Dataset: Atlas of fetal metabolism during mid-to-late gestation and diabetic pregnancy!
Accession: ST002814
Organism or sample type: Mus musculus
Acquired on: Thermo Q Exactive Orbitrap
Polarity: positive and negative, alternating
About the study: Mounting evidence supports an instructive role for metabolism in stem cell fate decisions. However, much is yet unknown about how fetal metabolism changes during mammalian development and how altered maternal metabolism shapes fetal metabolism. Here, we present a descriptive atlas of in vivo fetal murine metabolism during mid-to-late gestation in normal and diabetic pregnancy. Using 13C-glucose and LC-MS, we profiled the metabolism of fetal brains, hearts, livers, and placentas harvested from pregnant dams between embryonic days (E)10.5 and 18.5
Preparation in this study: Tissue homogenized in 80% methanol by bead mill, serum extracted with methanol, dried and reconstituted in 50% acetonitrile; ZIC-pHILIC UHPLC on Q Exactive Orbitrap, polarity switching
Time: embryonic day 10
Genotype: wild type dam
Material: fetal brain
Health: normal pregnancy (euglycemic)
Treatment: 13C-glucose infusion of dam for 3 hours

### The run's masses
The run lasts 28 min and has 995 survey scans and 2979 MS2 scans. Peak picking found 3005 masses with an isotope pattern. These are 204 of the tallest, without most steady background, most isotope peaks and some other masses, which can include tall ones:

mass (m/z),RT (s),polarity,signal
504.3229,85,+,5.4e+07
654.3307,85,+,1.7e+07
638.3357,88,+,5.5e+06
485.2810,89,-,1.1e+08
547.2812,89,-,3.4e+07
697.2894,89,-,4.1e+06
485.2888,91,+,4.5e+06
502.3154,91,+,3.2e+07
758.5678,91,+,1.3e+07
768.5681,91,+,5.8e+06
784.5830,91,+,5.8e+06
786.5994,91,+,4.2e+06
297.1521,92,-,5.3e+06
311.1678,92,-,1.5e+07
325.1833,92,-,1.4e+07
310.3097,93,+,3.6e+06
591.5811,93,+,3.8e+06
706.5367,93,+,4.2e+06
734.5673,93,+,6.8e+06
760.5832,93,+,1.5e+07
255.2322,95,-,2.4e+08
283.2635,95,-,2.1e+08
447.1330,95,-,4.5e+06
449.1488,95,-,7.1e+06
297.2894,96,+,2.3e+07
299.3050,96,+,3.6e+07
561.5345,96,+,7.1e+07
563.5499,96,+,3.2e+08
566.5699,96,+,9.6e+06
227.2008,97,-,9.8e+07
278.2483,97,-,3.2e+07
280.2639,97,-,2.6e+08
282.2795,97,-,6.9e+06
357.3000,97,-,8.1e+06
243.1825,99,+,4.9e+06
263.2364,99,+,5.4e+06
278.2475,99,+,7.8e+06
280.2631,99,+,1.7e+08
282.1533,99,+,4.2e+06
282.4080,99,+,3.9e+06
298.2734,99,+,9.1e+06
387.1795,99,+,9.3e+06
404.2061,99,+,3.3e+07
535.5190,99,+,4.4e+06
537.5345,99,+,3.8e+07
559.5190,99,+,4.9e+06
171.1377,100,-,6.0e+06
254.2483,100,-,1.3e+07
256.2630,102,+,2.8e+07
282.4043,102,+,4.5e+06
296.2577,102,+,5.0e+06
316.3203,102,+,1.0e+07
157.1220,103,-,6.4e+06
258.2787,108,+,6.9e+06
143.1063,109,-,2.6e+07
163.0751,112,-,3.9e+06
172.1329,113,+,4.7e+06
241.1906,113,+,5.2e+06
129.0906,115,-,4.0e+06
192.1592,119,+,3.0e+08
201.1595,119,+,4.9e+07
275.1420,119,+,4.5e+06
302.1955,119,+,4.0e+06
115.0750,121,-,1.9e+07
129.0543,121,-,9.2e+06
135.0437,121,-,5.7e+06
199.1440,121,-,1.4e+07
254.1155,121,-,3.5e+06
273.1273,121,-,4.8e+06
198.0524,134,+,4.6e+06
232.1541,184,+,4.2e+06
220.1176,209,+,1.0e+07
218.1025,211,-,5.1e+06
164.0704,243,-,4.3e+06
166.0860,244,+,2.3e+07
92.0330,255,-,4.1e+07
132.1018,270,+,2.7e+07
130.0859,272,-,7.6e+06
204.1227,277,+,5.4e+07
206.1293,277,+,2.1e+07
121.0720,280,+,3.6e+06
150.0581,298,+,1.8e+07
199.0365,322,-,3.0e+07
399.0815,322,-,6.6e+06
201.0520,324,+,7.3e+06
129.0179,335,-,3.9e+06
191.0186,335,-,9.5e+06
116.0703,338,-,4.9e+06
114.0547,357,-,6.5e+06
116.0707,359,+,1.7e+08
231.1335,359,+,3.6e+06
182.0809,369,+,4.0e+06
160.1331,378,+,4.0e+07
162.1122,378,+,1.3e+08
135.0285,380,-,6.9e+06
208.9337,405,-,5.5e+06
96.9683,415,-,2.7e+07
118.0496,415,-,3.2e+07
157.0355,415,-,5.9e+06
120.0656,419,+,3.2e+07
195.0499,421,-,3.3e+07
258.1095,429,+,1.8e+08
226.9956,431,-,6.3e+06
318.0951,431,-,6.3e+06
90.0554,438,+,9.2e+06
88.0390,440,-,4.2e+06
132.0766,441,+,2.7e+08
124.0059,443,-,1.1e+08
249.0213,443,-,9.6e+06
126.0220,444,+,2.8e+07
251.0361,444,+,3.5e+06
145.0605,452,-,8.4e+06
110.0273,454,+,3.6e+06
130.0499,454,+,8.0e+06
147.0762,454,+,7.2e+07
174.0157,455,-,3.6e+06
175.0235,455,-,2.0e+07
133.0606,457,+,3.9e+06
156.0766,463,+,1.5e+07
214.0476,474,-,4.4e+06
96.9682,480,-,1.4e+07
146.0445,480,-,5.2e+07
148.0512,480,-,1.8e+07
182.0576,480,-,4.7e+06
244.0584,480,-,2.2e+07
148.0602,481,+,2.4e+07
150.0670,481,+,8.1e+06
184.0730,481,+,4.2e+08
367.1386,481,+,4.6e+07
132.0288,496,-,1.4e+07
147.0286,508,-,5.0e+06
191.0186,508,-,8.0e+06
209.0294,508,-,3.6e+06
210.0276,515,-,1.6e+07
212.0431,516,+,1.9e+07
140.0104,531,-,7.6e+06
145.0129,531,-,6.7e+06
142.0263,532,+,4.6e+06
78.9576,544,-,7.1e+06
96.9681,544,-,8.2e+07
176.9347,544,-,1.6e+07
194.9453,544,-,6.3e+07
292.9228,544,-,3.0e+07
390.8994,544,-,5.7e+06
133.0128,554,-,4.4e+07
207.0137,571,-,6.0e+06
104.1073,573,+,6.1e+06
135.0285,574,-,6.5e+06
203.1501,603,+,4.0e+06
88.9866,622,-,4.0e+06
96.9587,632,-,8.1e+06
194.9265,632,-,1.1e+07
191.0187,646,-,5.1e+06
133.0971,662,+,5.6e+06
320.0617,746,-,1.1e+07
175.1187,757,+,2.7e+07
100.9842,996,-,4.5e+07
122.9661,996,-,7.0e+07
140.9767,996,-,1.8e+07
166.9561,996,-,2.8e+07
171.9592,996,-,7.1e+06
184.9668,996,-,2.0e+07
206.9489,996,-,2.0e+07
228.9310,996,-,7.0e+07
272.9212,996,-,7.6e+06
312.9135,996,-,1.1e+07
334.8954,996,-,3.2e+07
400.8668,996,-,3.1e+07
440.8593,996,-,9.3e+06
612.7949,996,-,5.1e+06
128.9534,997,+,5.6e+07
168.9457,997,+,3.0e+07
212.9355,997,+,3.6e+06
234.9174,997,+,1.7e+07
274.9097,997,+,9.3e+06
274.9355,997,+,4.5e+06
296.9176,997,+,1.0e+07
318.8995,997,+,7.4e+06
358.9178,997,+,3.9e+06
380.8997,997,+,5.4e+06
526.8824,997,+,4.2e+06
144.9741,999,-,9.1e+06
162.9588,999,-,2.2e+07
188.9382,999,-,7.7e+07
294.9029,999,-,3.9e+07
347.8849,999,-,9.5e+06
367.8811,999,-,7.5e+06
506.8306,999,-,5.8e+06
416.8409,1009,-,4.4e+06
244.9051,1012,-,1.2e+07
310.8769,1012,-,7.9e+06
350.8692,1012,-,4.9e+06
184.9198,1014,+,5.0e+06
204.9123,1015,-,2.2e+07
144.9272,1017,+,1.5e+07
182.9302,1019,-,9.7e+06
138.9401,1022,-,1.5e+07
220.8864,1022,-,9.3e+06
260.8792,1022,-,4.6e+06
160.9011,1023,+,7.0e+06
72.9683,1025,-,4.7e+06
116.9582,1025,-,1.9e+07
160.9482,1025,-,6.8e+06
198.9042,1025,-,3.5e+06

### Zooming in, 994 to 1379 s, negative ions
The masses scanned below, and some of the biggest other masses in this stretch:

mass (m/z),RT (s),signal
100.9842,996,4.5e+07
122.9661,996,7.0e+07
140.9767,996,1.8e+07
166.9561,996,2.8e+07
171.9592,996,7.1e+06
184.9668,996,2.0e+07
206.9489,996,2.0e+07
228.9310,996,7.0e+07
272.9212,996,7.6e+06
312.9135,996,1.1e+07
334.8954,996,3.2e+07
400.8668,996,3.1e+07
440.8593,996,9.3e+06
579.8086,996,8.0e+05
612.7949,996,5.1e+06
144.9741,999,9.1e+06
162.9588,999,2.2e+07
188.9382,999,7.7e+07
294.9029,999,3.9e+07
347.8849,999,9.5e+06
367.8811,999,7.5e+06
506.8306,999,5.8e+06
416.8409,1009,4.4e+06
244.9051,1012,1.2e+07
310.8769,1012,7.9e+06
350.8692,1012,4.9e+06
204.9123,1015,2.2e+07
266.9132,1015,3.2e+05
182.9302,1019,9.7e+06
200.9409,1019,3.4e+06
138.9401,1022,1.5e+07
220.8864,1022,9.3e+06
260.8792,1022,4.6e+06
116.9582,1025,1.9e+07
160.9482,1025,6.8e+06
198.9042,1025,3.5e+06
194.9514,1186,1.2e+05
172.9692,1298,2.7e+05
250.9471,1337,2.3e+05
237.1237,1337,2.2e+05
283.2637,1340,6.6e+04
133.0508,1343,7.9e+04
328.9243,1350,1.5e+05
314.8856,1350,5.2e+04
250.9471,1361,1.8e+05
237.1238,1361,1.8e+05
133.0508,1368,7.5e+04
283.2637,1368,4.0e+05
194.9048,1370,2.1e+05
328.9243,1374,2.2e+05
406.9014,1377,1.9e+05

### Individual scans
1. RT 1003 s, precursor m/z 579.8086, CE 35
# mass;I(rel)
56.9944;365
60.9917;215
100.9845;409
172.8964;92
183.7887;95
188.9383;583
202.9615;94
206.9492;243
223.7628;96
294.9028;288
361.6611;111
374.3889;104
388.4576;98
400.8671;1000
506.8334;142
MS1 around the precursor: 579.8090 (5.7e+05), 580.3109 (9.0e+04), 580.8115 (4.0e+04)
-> Likely inorganic or metal-containing ion. (p = 0.80)

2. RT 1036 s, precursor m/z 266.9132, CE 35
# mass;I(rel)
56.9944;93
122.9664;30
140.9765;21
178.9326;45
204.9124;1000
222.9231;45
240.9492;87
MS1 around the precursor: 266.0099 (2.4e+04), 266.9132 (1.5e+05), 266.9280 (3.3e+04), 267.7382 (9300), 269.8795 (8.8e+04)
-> Likely inorganic or metal-containing ion. (p = 0.65)

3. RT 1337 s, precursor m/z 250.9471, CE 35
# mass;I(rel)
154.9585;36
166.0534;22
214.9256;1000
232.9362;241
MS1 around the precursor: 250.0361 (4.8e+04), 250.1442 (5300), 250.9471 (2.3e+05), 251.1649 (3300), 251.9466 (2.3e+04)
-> Likely inorganic or metal-containing ion. (p = 0.80)

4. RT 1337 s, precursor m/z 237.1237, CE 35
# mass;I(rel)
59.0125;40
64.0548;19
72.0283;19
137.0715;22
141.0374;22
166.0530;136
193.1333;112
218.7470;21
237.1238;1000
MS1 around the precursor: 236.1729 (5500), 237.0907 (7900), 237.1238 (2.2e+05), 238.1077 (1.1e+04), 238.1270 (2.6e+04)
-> Tentative composition C12H17N2O3-. A better scan would help confirm this.

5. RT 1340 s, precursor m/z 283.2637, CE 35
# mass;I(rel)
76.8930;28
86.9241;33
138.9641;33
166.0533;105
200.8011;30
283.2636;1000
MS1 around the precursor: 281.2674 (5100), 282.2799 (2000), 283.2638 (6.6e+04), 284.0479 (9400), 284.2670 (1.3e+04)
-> The ion is C18H35O2-.

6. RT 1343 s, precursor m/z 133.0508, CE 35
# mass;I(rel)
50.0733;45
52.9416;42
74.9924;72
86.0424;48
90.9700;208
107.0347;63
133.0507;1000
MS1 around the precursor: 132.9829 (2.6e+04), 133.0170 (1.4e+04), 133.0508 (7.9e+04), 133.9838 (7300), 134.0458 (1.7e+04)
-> Tentative composition C5H9O4-. A better scan would help confirm this.

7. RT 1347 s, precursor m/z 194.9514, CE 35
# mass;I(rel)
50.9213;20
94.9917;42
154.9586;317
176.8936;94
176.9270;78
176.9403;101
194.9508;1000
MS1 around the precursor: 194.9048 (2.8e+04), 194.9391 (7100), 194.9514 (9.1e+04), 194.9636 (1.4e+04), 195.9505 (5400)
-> Likely inorganic or metal-containing ion. (p = 0.80)

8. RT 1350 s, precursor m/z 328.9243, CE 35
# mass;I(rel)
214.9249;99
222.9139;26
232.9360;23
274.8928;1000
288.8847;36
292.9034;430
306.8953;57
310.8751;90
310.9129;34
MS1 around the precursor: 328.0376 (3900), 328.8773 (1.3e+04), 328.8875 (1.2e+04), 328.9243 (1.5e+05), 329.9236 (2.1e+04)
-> Likely inorganic or metal-containing ion. (p = 0.80)

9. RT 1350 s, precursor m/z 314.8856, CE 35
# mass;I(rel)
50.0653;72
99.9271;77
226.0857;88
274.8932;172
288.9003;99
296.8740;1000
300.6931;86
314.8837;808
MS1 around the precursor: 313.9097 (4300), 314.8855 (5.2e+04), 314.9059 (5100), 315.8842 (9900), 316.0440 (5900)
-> Likely inorganic or metal-containing ion. A better scan would help confirm this. (p = 0.78)

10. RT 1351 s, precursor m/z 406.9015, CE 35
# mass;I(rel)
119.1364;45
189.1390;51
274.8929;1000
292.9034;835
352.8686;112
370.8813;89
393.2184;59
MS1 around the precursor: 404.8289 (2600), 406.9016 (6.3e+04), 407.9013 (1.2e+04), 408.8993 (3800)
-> Likely inorganic or metal-containing ion. (p = 0.80)

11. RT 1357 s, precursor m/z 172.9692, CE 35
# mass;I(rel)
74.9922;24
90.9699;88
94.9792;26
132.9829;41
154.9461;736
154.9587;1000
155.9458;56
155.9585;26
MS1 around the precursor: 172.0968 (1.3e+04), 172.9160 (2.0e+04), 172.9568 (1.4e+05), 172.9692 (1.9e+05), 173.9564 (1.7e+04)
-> Likely inorganic or metal-containing ion. (p = 0.80) The spectrum may be mixed.

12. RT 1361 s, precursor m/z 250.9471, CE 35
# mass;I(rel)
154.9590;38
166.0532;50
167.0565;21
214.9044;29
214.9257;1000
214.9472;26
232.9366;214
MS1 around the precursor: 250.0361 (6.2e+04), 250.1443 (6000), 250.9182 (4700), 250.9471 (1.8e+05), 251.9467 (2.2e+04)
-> Likely inorganic or metal-containing ion. (p = 0.80)

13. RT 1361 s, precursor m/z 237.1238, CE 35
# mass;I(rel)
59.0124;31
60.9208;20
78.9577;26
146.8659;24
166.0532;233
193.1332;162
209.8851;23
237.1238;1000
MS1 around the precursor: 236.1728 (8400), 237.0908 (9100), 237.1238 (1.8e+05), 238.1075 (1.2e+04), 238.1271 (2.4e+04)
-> Tentative composition C12H17N2O3-. A better scan would help confirm this.

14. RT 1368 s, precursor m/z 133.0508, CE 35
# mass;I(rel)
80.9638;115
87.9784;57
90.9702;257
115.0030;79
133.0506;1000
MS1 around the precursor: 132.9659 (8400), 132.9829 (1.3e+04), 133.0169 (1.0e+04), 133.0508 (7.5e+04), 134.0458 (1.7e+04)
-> Tentative composition C5H9O4-.

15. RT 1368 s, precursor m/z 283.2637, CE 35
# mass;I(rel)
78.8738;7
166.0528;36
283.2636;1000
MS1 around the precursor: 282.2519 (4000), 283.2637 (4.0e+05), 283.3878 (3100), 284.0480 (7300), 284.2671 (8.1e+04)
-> The ion is C18H35O2-. A better scan would help confirm this.

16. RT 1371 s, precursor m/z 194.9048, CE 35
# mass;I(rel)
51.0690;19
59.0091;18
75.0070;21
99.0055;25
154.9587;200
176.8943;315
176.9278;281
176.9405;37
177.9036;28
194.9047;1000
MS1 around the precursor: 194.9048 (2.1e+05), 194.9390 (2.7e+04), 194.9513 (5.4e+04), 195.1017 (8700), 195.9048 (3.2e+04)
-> Likely inorganic or metal-containing ion. (p = 0.80)

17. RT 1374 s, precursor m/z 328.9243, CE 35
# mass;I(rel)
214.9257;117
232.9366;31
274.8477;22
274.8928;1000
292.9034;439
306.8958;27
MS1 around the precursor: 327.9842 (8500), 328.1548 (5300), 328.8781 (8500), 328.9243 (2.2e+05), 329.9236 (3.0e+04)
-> Likely inorganic or metal-containing ion. (p = 0.80)

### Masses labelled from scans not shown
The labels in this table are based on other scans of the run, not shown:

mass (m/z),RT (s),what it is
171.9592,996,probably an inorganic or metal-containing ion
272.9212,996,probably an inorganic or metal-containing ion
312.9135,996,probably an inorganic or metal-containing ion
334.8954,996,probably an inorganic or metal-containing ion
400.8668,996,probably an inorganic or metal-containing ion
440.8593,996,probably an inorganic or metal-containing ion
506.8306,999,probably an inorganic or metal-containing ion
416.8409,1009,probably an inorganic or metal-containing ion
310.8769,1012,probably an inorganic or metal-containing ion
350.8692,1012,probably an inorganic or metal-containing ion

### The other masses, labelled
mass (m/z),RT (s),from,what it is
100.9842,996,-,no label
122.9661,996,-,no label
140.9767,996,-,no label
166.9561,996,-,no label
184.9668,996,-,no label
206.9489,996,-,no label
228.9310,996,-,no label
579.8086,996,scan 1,probably an inorganic or metal-containing ion
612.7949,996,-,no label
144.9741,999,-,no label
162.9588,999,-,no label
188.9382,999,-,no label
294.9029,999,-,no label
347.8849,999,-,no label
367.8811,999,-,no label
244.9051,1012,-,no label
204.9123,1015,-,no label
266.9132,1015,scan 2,probably an inorganic or metal-containing ion
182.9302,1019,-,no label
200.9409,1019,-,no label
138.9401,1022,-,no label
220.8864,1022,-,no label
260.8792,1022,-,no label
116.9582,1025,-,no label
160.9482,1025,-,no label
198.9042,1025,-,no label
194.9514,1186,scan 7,probably an inorganic or metal-containing ion
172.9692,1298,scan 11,probably an inorganic or metal-containing ion
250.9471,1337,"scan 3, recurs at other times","probably an inorganic or metal-containing ion (perhaps background, or a peak's tail)"
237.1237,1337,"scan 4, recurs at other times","tentatively C12H17N2O3- (perhaps background, or a peak's tail)"
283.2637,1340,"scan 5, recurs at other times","probably C18H35O2- (perhaps background, or a peak's tail)"
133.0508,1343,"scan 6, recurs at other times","tentatively C5H9O4- (perhaps background, or a peak's tail)"
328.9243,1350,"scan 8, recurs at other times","probably an inorganic or metal-containing ion (perhaps background, or a peak's tail)"
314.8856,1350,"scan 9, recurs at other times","probably an inorganic or metal-containing ion (perhaps background, or a peak's tail)"
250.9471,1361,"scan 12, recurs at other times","probably an inorganic or metal-containing ion (perhaps background, or a peak's tail)"
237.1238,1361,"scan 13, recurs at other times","tentatively C12H17N2O3- (perhaps background, or a peak's tail)"
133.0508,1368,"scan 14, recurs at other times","tentatively C5H9O4- (perhaps background, or a peak's tail)"
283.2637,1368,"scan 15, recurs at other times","probably C18H35O2- (perhaps background, or a peak's tail)"
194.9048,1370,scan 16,probably an inorganic or metal-containing ion
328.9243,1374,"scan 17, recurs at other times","probably an inorganic or metal-containing ion (perhaps background, or a peak's tail)"
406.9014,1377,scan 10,probably an inorganic or metal-containing ion